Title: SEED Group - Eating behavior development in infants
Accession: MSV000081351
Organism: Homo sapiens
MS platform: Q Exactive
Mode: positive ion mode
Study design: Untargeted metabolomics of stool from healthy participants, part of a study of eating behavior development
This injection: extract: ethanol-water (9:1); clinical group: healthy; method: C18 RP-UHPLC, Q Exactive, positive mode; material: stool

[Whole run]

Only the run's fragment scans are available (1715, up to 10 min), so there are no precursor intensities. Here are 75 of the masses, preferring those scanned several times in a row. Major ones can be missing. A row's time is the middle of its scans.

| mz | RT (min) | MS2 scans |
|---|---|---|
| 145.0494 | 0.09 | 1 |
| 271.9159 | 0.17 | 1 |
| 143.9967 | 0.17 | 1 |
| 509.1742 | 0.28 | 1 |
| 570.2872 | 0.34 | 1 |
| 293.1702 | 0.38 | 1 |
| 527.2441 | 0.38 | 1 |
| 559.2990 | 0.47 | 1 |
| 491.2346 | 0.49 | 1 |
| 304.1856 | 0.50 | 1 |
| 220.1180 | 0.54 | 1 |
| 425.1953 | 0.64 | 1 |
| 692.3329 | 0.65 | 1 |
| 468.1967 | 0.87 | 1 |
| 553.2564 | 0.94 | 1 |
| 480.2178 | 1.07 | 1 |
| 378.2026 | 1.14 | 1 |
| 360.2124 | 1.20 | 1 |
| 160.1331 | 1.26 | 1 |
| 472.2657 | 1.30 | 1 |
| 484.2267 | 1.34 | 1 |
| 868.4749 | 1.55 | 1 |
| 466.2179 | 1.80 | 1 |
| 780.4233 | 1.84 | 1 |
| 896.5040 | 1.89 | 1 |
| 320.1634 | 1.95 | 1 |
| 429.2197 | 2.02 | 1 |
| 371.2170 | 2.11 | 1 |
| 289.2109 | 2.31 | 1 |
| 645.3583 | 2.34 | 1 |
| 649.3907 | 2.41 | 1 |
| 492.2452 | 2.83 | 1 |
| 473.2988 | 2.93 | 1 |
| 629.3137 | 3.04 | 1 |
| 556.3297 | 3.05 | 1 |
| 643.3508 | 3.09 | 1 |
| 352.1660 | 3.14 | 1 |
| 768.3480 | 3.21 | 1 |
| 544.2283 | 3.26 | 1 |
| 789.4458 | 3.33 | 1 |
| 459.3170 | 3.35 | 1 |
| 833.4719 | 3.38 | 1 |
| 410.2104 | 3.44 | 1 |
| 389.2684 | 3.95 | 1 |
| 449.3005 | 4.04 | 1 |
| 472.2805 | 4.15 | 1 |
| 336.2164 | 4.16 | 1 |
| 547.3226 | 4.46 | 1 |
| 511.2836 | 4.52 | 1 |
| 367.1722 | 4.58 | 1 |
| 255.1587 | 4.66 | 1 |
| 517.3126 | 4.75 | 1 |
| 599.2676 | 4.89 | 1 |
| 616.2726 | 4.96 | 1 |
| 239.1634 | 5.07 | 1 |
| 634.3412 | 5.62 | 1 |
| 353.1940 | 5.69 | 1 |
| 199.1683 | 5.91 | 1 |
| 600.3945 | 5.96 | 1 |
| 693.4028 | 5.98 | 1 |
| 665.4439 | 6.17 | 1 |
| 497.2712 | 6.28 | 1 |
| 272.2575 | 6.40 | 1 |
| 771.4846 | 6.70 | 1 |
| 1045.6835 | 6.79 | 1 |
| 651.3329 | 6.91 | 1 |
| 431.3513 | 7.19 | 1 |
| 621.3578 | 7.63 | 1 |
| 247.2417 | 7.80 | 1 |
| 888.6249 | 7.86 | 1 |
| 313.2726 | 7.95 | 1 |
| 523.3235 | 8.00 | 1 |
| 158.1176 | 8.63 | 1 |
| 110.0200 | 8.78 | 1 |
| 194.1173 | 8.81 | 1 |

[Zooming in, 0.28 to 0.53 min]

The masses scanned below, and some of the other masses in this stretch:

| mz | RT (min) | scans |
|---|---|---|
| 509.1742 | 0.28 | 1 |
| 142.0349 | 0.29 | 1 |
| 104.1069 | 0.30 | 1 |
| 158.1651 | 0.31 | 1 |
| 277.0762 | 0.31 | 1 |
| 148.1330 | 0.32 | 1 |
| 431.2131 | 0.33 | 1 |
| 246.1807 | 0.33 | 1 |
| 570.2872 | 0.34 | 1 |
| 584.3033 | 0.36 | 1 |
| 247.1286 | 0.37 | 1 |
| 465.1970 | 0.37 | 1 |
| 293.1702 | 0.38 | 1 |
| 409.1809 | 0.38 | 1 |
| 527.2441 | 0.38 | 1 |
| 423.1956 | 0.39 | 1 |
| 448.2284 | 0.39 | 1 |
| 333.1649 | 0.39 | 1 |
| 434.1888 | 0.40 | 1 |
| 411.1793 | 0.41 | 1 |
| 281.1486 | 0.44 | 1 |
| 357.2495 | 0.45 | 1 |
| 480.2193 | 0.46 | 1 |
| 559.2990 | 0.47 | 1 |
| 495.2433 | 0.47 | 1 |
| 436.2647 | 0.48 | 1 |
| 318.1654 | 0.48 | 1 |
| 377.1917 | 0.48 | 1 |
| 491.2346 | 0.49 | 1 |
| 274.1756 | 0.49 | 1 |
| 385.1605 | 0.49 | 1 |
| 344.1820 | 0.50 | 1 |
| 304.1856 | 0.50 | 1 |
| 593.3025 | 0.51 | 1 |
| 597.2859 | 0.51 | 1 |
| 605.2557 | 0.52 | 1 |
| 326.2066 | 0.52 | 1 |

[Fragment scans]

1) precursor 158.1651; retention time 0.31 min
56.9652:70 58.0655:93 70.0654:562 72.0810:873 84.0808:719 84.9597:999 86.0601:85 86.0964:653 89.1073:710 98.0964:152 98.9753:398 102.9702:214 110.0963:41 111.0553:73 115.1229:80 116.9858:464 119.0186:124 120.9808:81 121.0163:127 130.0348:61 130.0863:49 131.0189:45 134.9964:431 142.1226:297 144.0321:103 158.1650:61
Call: C8H20N3+; most likely C8H19N3 as [M+H]+. No structure assigned. Estimated probability 0.77. Class: Organonitrogen compounds.
Peak formulas, by exact mass: 58.0655 = C3H8N+ loss of C5H12N2; 70.0654 = C4H8N+ loss of C4H12N2; 72.0810 = C4H10N+ loss of C4H10N2; 84.0808 = C5H10N+ loss of C3H10N2; 86.0964 = C5H12N+ loss of C3H8N2; 89.1073 = C4H13N2+ loss of C4H7N; 98.0964 = C6H12N+ loss of C2H8N2; 115.1229 = C6H15N2+ loss of C2H5N; 158.1650 = C8H20N3+ precursor
Possible structures for C8H19N3 [M+H]+ (probability): NCC=CCNCCCCN (in silico): 12%; N'-[3-(aziridin-1-yl)propyl]propane-1,3-diamine, NCCCNCCCN1CC1: 4%; none of these: 84%

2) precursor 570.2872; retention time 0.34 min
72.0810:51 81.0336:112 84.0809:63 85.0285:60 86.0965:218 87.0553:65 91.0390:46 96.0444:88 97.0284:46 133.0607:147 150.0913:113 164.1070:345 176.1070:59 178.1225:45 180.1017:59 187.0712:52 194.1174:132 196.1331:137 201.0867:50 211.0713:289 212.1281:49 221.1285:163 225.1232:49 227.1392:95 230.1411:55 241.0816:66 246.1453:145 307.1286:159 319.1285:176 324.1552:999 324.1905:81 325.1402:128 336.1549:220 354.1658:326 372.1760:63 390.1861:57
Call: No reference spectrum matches. Formula: undetermined. By mass alone: 164.1070 C10H14NO+, 150.0913 C9H12NO+, 96.0444 C5H6NO+, 87.0553 C3H7N2O+, 86.0965 C5H12N+, 85.0285 C4H5O2+, 84.0809 C5H10N+, 81.0336 C5H5O+, 72.0810 C4H10N+. Commonly read as 86.0965 (leucine or isoleucine immonium), though other structures fit.

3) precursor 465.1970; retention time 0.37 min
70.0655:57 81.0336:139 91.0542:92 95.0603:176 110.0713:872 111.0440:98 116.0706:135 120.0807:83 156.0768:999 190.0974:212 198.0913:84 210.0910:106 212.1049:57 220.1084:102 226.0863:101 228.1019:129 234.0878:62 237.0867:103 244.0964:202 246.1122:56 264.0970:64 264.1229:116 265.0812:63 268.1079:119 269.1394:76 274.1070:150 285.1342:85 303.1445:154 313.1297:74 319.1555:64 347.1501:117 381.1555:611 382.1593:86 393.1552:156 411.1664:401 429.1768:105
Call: C21H29N4O8+; most likely C21H28N4O8 as [M+H]+. No structure assigned. Estimated probability 0.98. Class: Carboxylic acids and derivatives.
Peak formulas, by exact mass: 70.0655 = C4H8N+; 81.0336 = C5H5O+; 91.0542 = C7H7+; 95.0603 = C5H7N2+; 110.0713 = C5H8N3+; 111.0440 = C6H7O2+; 116.0706 = C5H10NO2+; 120.0807 = C8H10N+; 156.0768 = C6H10N3O2+; 190.0974 = C10H12N3O+; 198.0913 = C13H12NO+; 210.0910 = C14H12NO+; 220.1084 = C11H14N3O2+; 226.0863 = C14H12NO2+; 228.1019 = C14H14NO2+; 234.0878 = C11H12N3O3+; 237.0867 = C11H13N2O4+; 244.0964 = C14H14NO3+; 246.1122 = C14H16NO3+; 264.0970 = C12H14N3O4+; 264.1229 = C14H18NO4+; 265.0812 = C12H13N2O5+; 268.1079 = C15H14N3O2+ loss of C6H15NO6; 274.1070 = C15H16NO4+ loss of C6H13N3O4; 285.1342 = C15H17N4O2+ loss of C6H12O6; 303.1445 = C15H19N4O3+ loss of C6H10O5; 411.1664 = C21H23N4O5+ loss of 3 H2O; 429.1768 = C21H25N4O6+ loss of 2 H2O
Possible structures for C21H28N4O8 [M+H]+ (probability): O=C(O)C(Cc1cnc[nH]1)NC(=O)C(Cc1ccccc1)NCC(=O)C(O)C(O)C(O)CO (in silico): 13%; none of these: 87%

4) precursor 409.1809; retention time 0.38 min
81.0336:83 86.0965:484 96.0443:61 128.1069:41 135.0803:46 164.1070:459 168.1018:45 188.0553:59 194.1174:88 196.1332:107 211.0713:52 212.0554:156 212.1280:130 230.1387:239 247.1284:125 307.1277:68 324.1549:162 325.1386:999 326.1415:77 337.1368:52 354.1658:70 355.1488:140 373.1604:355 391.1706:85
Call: C16H29N2O10+; most likely C16H28N2O10 as [M+H]+. No structure assigned. Estimated probability 0.96. Class: Carboxylic acids and derivatives.
Peak formulas, by exact mass: 81.0336 = C5H5O+; 86.0965 = C5H12N+; 96.0443 = C5H6NO+; 128.1069 = C7H14NO+; 135.0803 = C9H11O+; 164.1070 = C10H14NO+; 168.1018 = C9H14NO2+; 188.0553 = C7H10NO5+; 194.1174 = C11H16NO2+; 196.1332 = C11H18NO2+; 211.0713 = C9H11N2O4+; 212.0554 = C9H10NO5+; 212.1280 = C11H18NO3+ loss of C5H11NO7; 230.1387 = C11H20NO4+ loss of C5H9NO6; 247.1284 = C10H19N2O5+ loss of C6H10O5; 307.1277 = C15H19N2O5+; 325.1386 = C15H21N2O6+; 355.1488 = C16H23N2O7+ loss of 3 H2O; 373.1604 = C16H25N2O8+ loss of 2 H2O; 391.1706 = C16H27N2O9+ loss of H2O
Possible structures for C16H28N2O10 [M+H]+ (probability): N-(1-deoxyfructos-1-yl)-isoleucyl-aspartate, CCC(C)C(NCC1(O)OCC(O)C(O)C1O)C(=O)NC(CC(=O)O)C(=O)O: 24%; CC(C)CC(NCC(=O)C(O)C(O)C(O)CO)C(=O)NC(CC(=O)O)C(=O)O (in silico): 4%; none of these: 72%

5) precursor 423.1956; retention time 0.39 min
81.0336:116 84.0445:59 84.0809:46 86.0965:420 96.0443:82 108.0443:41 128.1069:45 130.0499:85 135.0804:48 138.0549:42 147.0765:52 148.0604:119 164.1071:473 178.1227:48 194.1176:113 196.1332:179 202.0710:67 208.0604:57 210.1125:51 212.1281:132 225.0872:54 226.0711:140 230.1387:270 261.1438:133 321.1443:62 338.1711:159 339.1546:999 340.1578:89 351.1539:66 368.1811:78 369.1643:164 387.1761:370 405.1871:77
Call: C17H31N2O10+; most likely C17H30N2O10 as [M+H]+. No structure assigned. Estimated probability 0.94. Class: Carboxylic acids and derivatives.
Peak formulas, by exact mass: 81.0336 = C5H5O+; 84.0445 = C4H6NO+; 84.0809 = C5H10N+; 86.0965 = C5H12N+; 96.0443 = C5H6NO+; 108.0443 = C6H6NO+; 128.1069 = C7H14NO+; 130.0499 = C5H8NO3+; 135.0804 = C9H11O+; 138.0549 = C7H8NO2+; 147.0765 = C5H11N2O3+; 148.0604 = C5H10NO4+; 164.1071 = C10H14NO+; 178.1227 = C11H16NO+; 194.1176 = C11H16NO2+; 196.1332 = C11H18NO2+; 202.0710 = C8H12NO5+; 208.0604 = C10H10NO4+; 210.1125 = C11H16NO3+; 212.1281 = C11H18NO3+; 225.0872 = C10H13N2O4+; 226.0711 = C10H12NO5+; 230.1387 = C11H20NO4+ loss of C6H11NO6; 261.1438 = C11H21N2O5+ loss of C6H10O5; 321.1443 = C16H21N2O5+; 339.1546 = C16H23N2O6+; 351.1539 = C17H23N2O6+; 369.1643 = C17H25N2O7+ loss of 3 H2O; 387.1761 = C17H27N2O8+ loss of 2 H2O; 405.1871 = C17H29N2O9+ loss of H2O
Possible structures for C17H30N2O10 [M+H]+ (probability): N-Fructosyl isoleucylglutamate, CCC(C)C(NCC1(O)OCC(O)C(O)C1O)C(=O)NC(CCC(=O)O)C(=O)O: 14%; CC(C)CC(NCC(=O)C(O)C(O)C(O)CO)C(=O)NC(CCC(=O)O)C(=O)O (in silico): 10%; none of these: 76%

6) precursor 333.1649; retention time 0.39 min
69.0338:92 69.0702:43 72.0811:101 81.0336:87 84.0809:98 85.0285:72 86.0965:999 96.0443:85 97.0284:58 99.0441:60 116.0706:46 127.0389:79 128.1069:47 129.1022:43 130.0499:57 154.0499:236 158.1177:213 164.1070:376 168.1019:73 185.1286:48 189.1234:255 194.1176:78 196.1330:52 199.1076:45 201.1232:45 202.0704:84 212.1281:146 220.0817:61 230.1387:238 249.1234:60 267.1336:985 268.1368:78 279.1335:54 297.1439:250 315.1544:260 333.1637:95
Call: The ion is C14H25N2O7+. Estimated probability 0.99. Class: Carboxylic acids and derivatives.
Peak formulas, by exact mass: 69.0338 = C4H5O+; 69.0702 = C5H9+; 72.0811 = C4H10N+; 81.0336 = C5H5O+; 84.0809 = C5H10N+; 85.0285 = C4H5O2+; 86.0965 = C5H12N+; 96.0443 = C5H6NO+; 97.0284 = C5H5O2+; 99.0441 = C5H7O2+; 116.0706 = C5H10NO2+; 127.0389 = C6H7O3+; 128.1069 = C7H14NO+; 129.1022 = C6H13N2O+; 130.0499 = C5H8NO3+; 154.0499 = C7H8NO3+ loss of C7H17NO4; 158.1177 = C8H16NO2+ loss of C6H9NO5; 164.1070 = C10H14NO+ loss of C4H11NO6; 168.1019 = C9H14NO2+ loss of C5H11NO5; 185.1286 = C9H17N2O2+ loss of C5H8O5; 189.1234 = C8H17N2O3+ loss of C6H8O4; 194.1176 = C11H16NO2+ loss of C3H9NO5; 196.1330 = C11H18NO2+ loss of C3H7NO5; 199.1076 = C9H15N2O3+ loss of C5H10O4; 201.1232 = C9H17N2O3+ loss of C5H8O4; 202.0704 = C8H12NO5+ loss of C6H13NO2; 212.1281 = C11H18NO3+ loss of C3H7NO4; 220.0817 = C8H14NO6+ loss of C6H11NO; 230.1387 = C11H20NO4+ loss of C3H5NO3; 249.1234 = C13H17N2O3+; 267.1336 = C13H19N2O4+; 279.1335 = C14H19N2O4+ loss of 3 H2O; 297.1439 = C14H21N2O5+ loss of 2 H2O; 315.1544 = C14H23N2O6+ loss of H2O; 333.1637 = C14H25N2O7+ precursor

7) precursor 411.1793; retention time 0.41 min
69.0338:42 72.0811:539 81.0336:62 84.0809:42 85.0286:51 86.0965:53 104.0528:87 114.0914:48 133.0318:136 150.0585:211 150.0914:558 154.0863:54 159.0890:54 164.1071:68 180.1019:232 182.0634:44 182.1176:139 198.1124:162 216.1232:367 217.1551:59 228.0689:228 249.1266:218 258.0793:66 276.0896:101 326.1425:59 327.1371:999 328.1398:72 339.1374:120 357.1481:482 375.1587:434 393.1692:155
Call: C16H31N2O8S+; most likely C16H30N2O8S as [M+H]+. No structure assigned. Estimated probability 0.93. Class: Carboxylic acids and derivatives.
Peak formulas, by exact mass: 69.0338 = C4H5O+; 72.0811 = C4H10N+; 81.0336 = C5H5O+; 84.0809 = C5H10N+; 85.0286 = C4H5O2+; 86.0965 = C5H12N+; 104.0528 = C4H10NS+; 114.0914 = C6H12NO+; 133.0318 = C5H9O2S+; 150.0585 = C5H12NO2S+; 150.0914 = C9H12NO+; 154.0863 = C8H12NO2+; 164.1071 = C10H14NO+; 180.1019 = C10H14NO2+; 182.0634 = C9H12NOS+; 182.1176 = C10H16NO2+; 198.1124 = C10H16NO3+; 216.1232 = C10H18NO4+ loss of C6H13NO4S; 217.1551 = C10H21N2O3+ loss of C6H10O5S; 249.1266 = C10H21N2O3S+ loss of C6H10O5; 276.0896 = C11H18NO5S+ loss of C5H13NO3; 327.1371 = C15H23N2O4S+; 339.1374 = C16H23N2O4S+; 357.1481 = C16H25N2O5S+ loss of 3 H2O; 375.1587 = C16H27N2O6S+ loss of 2 H2O; 393.1692 = C16H29N2O7S+ loss of H2O
Possible structures for C16H30N2O8S [M+H]+ (probability): CSCCC(NC(=O)C(NCC(=O)C(O)C(O)C(O)CO)C(C)C)C(=O)O (in silico): 7%; CSCCC(NC(=O)C(NCC1(O)OCC(O)C(O)C1O)C(C)C)C(=O)O (in silico): 3%; none of these: 90%

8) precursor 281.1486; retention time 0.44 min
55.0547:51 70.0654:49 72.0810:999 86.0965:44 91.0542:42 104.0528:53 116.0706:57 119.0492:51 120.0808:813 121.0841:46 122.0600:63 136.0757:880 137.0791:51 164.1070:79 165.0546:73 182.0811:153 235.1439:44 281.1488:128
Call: The ion is C14H21N2O4+. Estimated probability 1.00. Class: Carboxylic acids and derivatives.
Peak formulas, by exact mass: 55.0547 = C4H7+; 70.0654 = C4H8N+; 72.0810 = C4H10N+; 86.0965 = C5H12N+ loss of C9H9NO4; 91.0542 = C7H7+ loss of C7H14N2O4; 116.0706 = C5H10NO2+ loss of C9H11NO2; 119.0492 = C8H7O+ loss of C6H14N2O3; 120.0808 = C8H10N+ loss of C6H11NO4; 122.0600 = C7H8NO+ loss of C7H13NO3; 136.0757 = C8H10NO+ loss of C6H11NO3; 164.1070 = C10H14NO+ loss of C4H7NO3; 165.0546 = C9H9O3+ loss of C5H12N2O; 182.0811 = C9H12NO3+ loss of C5H9NO; 235.1439 = C13H19N2O2+ loss of CH2O2; 281.1488 = C14H21N2O4+ precursor

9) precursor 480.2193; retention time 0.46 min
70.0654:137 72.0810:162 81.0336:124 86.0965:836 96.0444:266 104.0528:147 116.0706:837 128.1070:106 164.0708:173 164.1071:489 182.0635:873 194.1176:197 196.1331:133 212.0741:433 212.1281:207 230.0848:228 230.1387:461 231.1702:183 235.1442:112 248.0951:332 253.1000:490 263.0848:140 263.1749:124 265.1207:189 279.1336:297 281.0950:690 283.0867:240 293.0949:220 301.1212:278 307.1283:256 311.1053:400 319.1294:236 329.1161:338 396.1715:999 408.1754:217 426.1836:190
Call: Best ion formula, uncertain: C19H34N3O11+. This scan alone may not settle the call.

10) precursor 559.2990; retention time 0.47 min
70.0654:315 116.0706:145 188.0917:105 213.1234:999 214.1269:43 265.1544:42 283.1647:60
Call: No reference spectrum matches. Formula: undetermined. By mass alone: 116.0706 C5H10NO2+, 70.0654 C4H8N+. Commonly read as 70.0654 (proline immonium), though other structures fit.

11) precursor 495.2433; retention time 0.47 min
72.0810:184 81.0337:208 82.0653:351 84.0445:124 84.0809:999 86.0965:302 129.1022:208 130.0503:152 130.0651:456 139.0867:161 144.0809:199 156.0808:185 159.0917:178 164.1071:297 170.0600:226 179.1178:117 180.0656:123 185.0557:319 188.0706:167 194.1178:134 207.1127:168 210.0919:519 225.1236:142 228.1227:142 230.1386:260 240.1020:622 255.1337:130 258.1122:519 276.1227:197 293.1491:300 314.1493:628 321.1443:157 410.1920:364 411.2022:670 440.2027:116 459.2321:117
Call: Best ion formula, uncertain: C23H35N4O8+. This scan alone may not settle the call. Estimated probability 0.73.
Peak formulas, by exact mass: 72.0810 = C4H10N+; 81.0337 = C5H5O+; 82.0653 = C5H8N+; 84.0445 = C4H6NO+; 84.0809 = C5H10N+; 86.0965 = C5H12N+; 129.1022 = C6H13N2O+; 130.0503 = C5H8NO3+; 130.0651 = C9H8N+; 139.0867 = C7H11N2O+; 144.0809 = C10H10N+; 156.0808 = C11H10N+; 159.0917 = C10H11N2+; 164.1071 = C10H14NO+; 170.0600 = C11H8NO+; 179.1178 = C10H15N2O+; 180.0656 = C9H10NO3+; 185.0557 = C7H9N2O4+; 188.0706 = C11H10NO2+; 194.1178 = C11H16NO2+; 207.1127 = C11H15N2O2+; 210.0919 = C14H12NO+; 225.1236 = C11H17N2O3+; 228.1227 = C11H18NO4+; 230.1386 = C11H20NO4+; 240.1020 = C15H14NO2+; 255.1337 = C12H19N2O4+; 258.1122 = C15H16NO3+; 276.1227 = C15H18NO4+; 293.1491 = C15H21N2O4+; 314.1493 = C17H20N3O3+ loss of C6H15NO5; 321.1443 = C16H21N2O5+ loss of C7H14N2O3; 410.1920 = C19H28N3O7+ loss of C4H7NO; 440.2027 = C20H30N3O8+ loss of C3H5N

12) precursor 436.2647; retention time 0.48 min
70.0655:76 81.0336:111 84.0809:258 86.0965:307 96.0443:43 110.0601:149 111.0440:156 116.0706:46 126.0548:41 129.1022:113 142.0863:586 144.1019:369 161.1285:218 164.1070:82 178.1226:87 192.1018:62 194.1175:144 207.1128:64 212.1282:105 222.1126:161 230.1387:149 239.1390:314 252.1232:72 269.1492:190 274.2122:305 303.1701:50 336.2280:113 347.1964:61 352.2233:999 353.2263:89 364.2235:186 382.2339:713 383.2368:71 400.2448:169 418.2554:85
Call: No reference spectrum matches. Formula candidates: C19H38N3O8+ 0.33. Mass differences fit 2 H2O to 400.2448, 3 H2O to 382.2339, C6H10O5 to 274.2122. By mass alone: 164.1070 C10H14NO+, 161.1285 C7H17N2O2+, 144.1019 C7H14NO2+, 142.0863 C7H12NO2+, 129.1022 C6H13N2O+, 111.0440 C6H7O2+, 110.0601 C6H8NO+, 86.0965 C5H12N+, 84.0809 C5H10N+, 81.0336 C5H5O+, 70.0655 C4H8N+. Commonly read as 86.0965 (leucine or isoleucine immonium), 84.0809 (lysine or pipecolate immonium), though other structures fit.

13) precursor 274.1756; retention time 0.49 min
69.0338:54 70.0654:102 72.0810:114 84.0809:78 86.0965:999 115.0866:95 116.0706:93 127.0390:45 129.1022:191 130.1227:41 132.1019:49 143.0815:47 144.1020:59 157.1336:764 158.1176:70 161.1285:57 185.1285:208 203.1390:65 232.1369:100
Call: C12H24N3O4+; most likely C12H23N3O4 as [M+H]+. No structure assigned. Estimated probability 0.95. Class: Polypeptides.
Peak formulas, by exact mass: 69.0338 = C4H5O+; 70.0654 = C4H8N+; 72.0810 = C4H10N+; 84.0809 = C5H10N+ loss of C7H14N2O4; 86.0965 = C5H12N+ loss of C7H12N2O4; 115.0866 = C5H11N2O+ loss of C7H13NO3; 116.0706 = C5H10NO2+ loss of C7H14N2O2; 127.0390 = C6H7O3+ loss of C6H17N3O; 129.1022 = C6H13N2O+ loss of C6H11NO3; 130.1227 = C7H16NO+ loss of C5H8N2O3; 132.1019 = C6H14NO2+ loss of C6H10N2O2; 143.0815 = C6H11N2O2+ loss of C6H13NO2; 144.1020 = C7H14NO2+ loss of C5H10N2O2; 157.1336 = C8H17N2O+ loss of C4H7NO3; 158.1176 = C8H16NO2+ loss of C4H8N2O2; 161.1285 = C7H17N2O2+ loss of C5H7NO2; 185.1285 = C9H17N2O2+ loss of C3H7NO2; 203.1390 = C9H19N2O3+ loss of C3H5NO
Possible structures for C12H23N3O4 [M+H]+ (probability): Ile-Ala-Ala, CCC(C)C(N)C(=O)NC(C)C(=O)NC(C)C(=O)O: 15%; Leu-Ala-Ala, CC(C)CC(N)C(=O)NC(C)C(=O)NC(C)C(=O)O: 11%; none of these: 74%

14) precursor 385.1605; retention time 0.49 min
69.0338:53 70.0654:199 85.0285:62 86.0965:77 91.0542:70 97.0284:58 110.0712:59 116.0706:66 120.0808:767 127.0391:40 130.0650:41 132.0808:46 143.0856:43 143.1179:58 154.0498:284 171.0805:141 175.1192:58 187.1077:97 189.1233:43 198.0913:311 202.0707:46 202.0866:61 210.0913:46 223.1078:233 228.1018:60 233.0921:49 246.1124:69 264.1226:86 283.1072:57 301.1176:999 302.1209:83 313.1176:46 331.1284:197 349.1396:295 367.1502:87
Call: C17H25N2O8+; most likely C17H24N2O8 as [M+H]+. No structure assigned. Estimated probability 0.97. Class: Carboxylic acids and derivatives.
Peak formulas, by exact mass: 69.0338 = C4H5O+; 70.0654 = C4H8N+; 85.0285 = C4H5O2+; 86.0965 = C5H12N+; 91.0542 = C7H7+; 97.0284 = C5H5O2+; 116.0706 = C5H10NO2+; 120.0808 = C8H10N+; 127.0391 = C6H7O3+; 130.0650 = C9H8N+; 132.0808 = C9H10N+; 143.0856 = C11H11+; 143.1179 = C7H15N2O+; 154.0498 = C7H8NO3+; 171.0805 = C12H11O+; 187.1077 = C8H15N2O3+ loss of C9H10O5; 189.1233 = C8H17N2O3+ loss of C9H8O5; 198.0913 = C13H12NO+; 202.0707 = C8H12NO5+ loss of C9H13NO3; 202.0866 = C12H12NO2+ loss of C5H13NO6; 210.0913 = C14H12NO+; 223.1078 = C11H15N2O3+ loss of C6H10O5; 228.1018 = C14H14NO2+; 233.0921 = C12H13N2O3+ loss of C5H12O5; 246.1124 = C14H16NO3+ loss of C3H9NO5; 264.1226 = C14H18NO4+ loss of C3H7NO4; 283.1072 = C16H15N2O3+; 301.1176 = C16H17N2O4+; 313.1176 = C17H17N2O4+; 331.1284 = C17H19N2O5+ loss of 3 H2O; 349.1396 = C17H21N2O6+ loss of 2 H2O; 367.1502 = C17H23N2O7+ loss of H2O
Possible structures for C17H24N2O8 [M+H]+ (probability): O=C(O)CNC(=O)C(Cc1ccccc1)NCC(=O)C(O)C(O)C(O)CO (in silico): 9%; O=C(O)CNC(=O)C(Cc1ccccc1)NCC1(O)OC(CO)C(O)C1O (in silico): 6%; none of these: 85%

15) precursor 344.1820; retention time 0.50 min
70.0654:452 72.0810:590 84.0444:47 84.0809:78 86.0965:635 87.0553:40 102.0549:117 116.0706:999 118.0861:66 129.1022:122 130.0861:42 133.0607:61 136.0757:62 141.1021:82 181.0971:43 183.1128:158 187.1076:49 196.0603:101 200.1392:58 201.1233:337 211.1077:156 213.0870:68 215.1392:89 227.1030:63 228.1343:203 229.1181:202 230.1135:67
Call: C15H26N3O6+; most likely C15H25N3O6 as [M+H]+. No structure assigned. Estimated probability 0.94. Class: Carboxylic acids and derivatives.
Peak formulas, by exact mass: 70.0654 = C4H8N+; 72.0810 = C4H10N+; 84.0444 = C4H6NO+; 84.0809 = C5H10N+; 86.0965 = C5H12N+; 87.0553 = C3H7N2O+; 102.0549 = C4H8NO2+; 116.0706 = C5H10NO2+; 118.0861 = C5H12NO2+; 129.1022 = C6H13N2O+; 130.0861 = C6H12NO2+; 133.0607 = C4H9N2O3+; 136.0757 = C8H10NO+; 141.1021 = C7H13N2O+; 181.0971 = C9H13N2O2+ loss of C6H13NO4; 183.1128 = C9H15N2O2+ loss of C6H11NO4; 187.1076 = C8H15N2O3+ loss of C7H11NO3; 196.0603 = C9H10NO4+ loss of C6H16N2O2; 200.1392 = C9H18N3O2+ loss of C6H8O4; 201.1233 = C9H17N2O3+ loss of C6H9NO3; 211.1077 = C10H15N2O3+ loss of C5H11NO3; 213.0870 = C9H13N2O4+ loss of C6H13NO2; 215.1392 = C10H19N2O3+ loss of C5H7NO3; 227.1030 = C10H15N2O4+ loss of C5H11NO2; 228.1343 = C10H18N3O3+ loss of C5H8O3; 229.1181 = C10H17N2O4+ loss of C5H9NO2; 230.1135 = C9H16N3O4+ loss of C6H10O2
Possible structures for C15H25N3O6 [M+H]+ (probability): Val-Glu-Pro, CC(C)C(N)C(=O)NC(CCC(=O)O)C(=O)N1CCCC1C(=O)O: 38%; Glu-Val-Pro, CC(C)C(NC(=O)C(N)CCC(=O)O)C(=O)N1CCCC1C(=O)O: 11%; none of these: 51%

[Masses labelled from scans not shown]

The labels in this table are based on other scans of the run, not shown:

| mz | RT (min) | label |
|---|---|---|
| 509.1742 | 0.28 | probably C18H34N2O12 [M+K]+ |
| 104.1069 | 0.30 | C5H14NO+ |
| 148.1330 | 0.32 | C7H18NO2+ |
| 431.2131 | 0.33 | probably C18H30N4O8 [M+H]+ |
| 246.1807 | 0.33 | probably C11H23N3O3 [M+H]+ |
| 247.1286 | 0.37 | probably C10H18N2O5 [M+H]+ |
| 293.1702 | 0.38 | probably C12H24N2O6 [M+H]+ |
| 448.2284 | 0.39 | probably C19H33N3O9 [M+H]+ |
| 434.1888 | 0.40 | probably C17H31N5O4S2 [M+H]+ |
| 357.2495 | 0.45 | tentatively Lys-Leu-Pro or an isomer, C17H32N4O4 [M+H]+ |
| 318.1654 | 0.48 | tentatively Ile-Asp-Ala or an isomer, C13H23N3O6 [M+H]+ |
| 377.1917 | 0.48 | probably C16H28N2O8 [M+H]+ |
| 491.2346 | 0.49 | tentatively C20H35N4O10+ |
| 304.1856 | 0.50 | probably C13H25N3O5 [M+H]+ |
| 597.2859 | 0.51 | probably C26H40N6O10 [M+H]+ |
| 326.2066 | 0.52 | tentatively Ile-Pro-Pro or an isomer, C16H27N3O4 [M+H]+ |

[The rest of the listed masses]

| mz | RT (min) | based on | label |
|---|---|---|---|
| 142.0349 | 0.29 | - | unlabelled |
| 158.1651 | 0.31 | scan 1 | probably C8H19N3 [M+H]+ |
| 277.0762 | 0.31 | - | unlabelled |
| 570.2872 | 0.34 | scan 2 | unlabelled |
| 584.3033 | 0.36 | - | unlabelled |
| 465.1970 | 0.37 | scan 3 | probably C21H28N4O8 [M+H]+ |
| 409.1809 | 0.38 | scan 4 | probably C16H28N2O10 [M+H]+ |
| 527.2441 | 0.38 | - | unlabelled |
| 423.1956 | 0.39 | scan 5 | probably C17H30N2O10 [M+H]+ |
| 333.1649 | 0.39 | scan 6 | C14H25N2O7+ |
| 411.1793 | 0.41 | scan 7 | probably C16H30N2O8S [M+H]+ |
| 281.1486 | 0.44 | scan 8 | C14H21N2O4+ |
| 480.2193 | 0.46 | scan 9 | tentatively C19H34N3O11+ |
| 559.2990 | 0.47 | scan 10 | unlabelled |
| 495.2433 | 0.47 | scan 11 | tentatively C23H35N4O8+ |
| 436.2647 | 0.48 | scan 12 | unlabelled |
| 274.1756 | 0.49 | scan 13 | probably C12H23N3O4 [M+H]+ |
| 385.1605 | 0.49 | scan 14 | probably C17H24N2O8 [M+H]+ |
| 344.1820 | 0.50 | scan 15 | probably C15H25N3O6 [M+H]+ |
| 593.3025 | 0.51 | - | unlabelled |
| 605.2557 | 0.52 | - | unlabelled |